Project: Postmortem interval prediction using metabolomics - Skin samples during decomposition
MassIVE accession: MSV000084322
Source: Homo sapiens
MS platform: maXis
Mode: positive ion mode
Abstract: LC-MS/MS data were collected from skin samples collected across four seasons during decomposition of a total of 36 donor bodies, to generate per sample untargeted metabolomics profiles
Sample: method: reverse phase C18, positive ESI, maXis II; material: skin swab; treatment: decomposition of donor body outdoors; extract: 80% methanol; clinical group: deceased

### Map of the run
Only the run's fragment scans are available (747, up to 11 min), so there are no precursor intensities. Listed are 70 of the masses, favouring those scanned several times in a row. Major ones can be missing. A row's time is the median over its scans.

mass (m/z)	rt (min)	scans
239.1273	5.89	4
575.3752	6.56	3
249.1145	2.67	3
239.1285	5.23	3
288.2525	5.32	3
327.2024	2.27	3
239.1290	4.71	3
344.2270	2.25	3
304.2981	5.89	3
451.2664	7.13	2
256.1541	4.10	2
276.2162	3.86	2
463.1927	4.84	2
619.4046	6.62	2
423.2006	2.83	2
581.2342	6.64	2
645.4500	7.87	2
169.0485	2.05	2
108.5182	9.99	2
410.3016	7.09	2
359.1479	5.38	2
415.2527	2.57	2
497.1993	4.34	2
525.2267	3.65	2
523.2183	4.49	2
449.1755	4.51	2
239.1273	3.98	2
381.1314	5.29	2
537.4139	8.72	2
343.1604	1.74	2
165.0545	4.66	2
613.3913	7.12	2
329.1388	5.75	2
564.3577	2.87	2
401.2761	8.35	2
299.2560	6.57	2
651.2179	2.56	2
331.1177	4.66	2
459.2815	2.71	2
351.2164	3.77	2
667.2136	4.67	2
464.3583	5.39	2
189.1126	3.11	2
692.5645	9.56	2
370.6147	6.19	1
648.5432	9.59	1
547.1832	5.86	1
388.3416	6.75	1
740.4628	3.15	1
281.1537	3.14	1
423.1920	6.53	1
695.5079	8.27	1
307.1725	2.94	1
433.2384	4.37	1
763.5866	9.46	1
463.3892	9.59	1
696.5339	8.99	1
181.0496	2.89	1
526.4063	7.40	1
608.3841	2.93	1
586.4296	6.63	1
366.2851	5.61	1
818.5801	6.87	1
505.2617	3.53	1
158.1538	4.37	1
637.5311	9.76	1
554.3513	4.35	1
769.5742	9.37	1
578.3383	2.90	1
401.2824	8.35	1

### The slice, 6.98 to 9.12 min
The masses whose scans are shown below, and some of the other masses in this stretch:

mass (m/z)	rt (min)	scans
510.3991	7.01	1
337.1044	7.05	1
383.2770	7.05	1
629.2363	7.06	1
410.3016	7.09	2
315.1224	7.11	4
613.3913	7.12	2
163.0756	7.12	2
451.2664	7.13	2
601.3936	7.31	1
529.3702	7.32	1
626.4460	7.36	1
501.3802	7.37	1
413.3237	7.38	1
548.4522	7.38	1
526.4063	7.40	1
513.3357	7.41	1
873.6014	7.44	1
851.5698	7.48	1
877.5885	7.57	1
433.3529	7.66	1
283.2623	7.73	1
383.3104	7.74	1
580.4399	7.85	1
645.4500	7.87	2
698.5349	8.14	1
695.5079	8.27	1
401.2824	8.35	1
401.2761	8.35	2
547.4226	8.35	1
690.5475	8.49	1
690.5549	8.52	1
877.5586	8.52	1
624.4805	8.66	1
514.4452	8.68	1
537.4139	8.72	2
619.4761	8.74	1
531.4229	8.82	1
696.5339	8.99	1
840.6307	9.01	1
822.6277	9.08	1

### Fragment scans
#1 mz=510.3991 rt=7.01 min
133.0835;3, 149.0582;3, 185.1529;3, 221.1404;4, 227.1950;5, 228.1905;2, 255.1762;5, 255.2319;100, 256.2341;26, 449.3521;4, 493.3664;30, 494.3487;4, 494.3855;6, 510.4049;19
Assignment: Tentatively CCCCCCCCCCCCCC(=O)OCCOCCOCCOCCOCCOCCO or a related isomer (C26H52O8, [M+NH4]+). Estimated probability 0.56.
Peak assignments: 255.1762: C18H23O+; 255.2319: C16H31O2+; 449.3521: C24H49O7+; 510.4049: C26H56NO8+ (precursor)

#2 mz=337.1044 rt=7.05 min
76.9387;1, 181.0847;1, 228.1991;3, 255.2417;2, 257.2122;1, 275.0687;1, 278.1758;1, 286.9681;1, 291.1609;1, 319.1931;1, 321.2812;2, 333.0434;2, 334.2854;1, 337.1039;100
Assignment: Ion formula probably C18H18NaO5+. Another ion of the same compound would help confirm this.

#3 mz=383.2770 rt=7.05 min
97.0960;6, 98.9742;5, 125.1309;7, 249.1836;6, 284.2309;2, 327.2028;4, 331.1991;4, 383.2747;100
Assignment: Ion formula C20H40NaO5+; adduct and structure open. Another ion of the same compound would help confirm this.

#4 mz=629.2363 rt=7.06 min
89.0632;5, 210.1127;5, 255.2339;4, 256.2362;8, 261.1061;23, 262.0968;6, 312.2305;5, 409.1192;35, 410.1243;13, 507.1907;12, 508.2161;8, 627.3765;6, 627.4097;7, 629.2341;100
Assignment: Ion formula probably C36H37O10+. Another ion of the same compound would help confirm this.

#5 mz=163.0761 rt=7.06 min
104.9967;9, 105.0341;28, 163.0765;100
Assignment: Ion formula C10H11O2+; adduct and structure open. Estimated probability 1.00.
Structure candidates, most likely first: Benzoylacetone, CC(=O)CC(=O)c1ccccc1 as [M+H]+ 16%; Allyl benzoate, C=CCOC(=O)c1ccccc1 as [M+H]+ 16%; 3-hydroxypropyl benzoate, O=C(OCCCO)c1ccccc1 as [M+H-H2O]+ 5%; none of these 63%
Peak assignments: 105.0341: C7H5O+; 163.0765: C10H11O2+ (precursor)

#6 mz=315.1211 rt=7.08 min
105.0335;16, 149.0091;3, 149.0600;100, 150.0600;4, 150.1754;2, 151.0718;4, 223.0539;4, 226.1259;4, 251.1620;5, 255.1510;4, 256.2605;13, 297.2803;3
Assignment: Tentatively Diethylene glycol dibenzoate, O=C(OCCOCCOC(=O)c1ccccc1)c1ccccc1 (C18H18O5, [M+H]+). This scan alone may not settle the call. Estimated probability 0.62.
Structure candidates for C18H18O5 [M+H]+, most likely first: Diethylene glycol dibenzoate, O=C(OCCOCCOC(=O)c1ccccc1)c1ccccc1 62%; none of these 38%
Peak assignments: 105.0335: C7H5O+; 149.0600: C9H9O2+

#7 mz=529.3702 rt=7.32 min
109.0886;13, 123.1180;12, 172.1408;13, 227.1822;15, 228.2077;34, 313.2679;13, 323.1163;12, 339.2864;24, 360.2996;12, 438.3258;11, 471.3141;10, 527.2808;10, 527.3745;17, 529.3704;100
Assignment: Fragments with one fitting formula: 123.1180 C9H15+. Formula: undetermined. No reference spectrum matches.

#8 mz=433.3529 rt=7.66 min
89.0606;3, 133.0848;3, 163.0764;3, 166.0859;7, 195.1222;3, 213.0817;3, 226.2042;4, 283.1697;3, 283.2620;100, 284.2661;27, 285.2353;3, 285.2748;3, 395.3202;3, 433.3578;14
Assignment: [M+H]+ of C24H48O6; probably 2-[2-[2-(2-hydroxyethoxy)ethoxy]ethoxy]ethyl hexadecanoate, CCCCCCCCCCCCCCCC(=O)OCCOCCOCCOCCO or a near isomer. Estimated probability 0.77.
Peak assignments: 283.2620: C18H35O2+; 433.3578: C24H49O6+ (precursor)

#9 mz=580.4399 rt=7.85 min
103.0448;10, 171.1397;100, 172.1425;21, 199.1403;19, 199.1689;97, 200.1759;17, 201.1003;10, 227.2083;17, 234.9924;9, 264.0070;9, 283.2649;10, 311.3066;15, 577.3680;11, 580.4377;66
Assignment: Fragments with one fitting formula: 171.1397 C10H19O2+. Formula: undetermined. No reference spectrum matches.

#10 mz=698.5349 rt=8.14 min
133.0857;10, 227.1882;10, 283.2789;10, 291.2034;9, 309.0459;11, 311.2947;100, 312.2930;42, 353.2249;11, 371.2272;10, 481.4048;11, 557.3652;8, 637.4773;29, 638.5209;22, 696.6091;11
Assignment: Ion formula probably C36H76NO11+. This scan alone may not settle the call. Estimated probability 0.83.
Peak assignments: 133.0857: C6H13O3+; 311.2947: C20H39O2+; 312.2930: C19H38NO2+; 371.2272: C16H35O9+; 638.5209: C34H72NO9+

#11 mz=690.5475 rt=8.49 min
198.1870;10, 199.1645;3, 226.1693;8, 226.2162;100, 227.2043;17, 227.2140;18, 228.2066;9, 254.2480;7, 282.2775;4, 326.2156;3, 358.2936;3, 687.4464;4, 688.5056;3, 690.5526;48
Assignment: A weak lead: HexCer 32:0;O3, C38H75NO9, [M+H]+. Estimated probability 0.60.
Peak assignments: 198.1870: C12H24NO+; 226.2162: C14H28NO+; 254.2480: C16H32NO+; 690.5526: C38H76NO9+ (precursor)

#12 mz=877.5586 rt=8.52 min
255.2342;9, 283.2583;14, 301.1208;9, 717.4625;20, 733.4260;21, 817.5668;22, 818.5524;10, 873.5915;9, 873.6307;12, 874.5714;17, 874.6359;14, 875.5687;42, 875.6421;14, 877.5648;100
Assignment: Ion formula probably C44H86KO14+. Another ion of the same compound would help confirm this.

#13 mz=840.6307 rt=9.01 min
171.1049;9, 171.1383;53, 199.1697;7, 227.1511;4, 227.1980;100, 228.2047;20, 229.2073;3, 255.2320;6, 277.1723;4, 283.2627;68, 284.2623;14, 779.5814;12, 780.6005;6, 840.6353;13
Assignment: Likely formula C44H86O13 ([M+NH4]+, ion C44H90NO13+).

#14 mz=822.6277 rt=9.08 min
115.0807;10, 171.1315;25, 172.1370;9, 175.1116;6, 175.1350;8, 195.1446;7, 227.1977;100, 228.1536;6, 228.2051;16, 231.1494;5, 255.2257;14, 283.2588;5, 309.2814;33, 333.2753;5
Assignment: Ion formula probably C44H88NO12+. Another ion of the same compound would help confirm this. Much of the strong signal is not assigned to this ion.

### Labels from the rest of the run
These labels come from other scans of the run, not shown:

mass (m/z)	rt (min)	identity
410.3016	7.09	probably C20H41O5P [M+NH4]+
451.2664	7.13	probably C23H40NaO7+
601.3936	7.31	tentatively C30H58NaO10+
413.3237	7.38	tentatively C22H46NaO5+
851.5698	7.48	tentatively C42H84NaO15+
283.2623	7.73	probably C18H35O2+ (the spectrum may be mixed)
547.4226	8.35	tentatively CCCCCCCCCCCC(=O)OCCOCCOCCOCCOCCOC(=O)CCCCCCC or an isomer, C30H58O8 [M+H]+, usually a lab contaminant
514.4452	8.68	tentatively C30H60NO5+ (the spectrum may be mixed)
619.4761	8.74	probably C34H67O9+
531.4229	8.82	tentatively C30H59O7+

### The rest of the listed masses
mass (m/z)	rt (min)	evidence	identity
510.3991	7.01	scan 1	tentatively CCCCCCCCCCCCCC(=O)OCCOCCOCCOCCOCCOCCO or an isomer, C26H52O8 [M+NH4]+, usually a lab contaminant
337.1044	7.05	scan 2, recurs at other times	tentatively C18H18NaO5+ (perhaps background, or a peak's tail)
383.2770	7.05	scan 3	probably C20H40NaO5+
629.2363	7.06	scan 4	tentatively C36H37O10+
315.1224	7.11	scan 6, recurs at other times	tentatively Diethylene glycol dibenzoate, C18H18O5 [M+H]+, usually a lab contaminant (perhaps background, or a peak's tail)
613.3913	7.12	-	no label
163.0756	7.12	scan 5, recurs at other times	C10H11O2+ (perhaps background, or a peak's tail)
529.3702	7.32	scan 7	no label
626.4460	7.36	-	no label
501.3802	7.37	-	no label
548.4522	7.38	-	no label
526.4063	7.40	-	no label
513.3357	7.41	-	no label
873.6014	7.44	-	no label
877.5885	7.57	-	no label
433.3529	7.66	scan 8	likely 2-[2-[2-(2-hydroxyethoxy)ethoxy]ethoxy]ethyl hexadecanoate or an isomer, C24H48O6 [M+H]+, usually a lab contaminant
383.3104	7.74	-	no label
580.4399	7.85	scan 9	no label
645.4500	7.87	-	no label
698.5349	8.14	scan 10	tentatively C36H76NO11+
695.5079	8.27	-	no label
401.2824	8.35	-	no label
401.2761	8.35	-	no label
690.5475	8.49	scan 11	tentatively HexCer 32:0;O3, C38H75NO9 [M+H]+
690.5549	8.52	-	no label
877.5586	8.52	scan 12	tentatively C44H86KO14+
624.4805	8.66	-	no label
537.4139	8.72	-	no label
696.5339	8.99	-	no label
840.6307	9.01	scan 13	probably C44H86O13 [M+NH4]+
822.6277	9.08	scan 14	tentatively C44H88NO12+ (the spectrum may be mixed)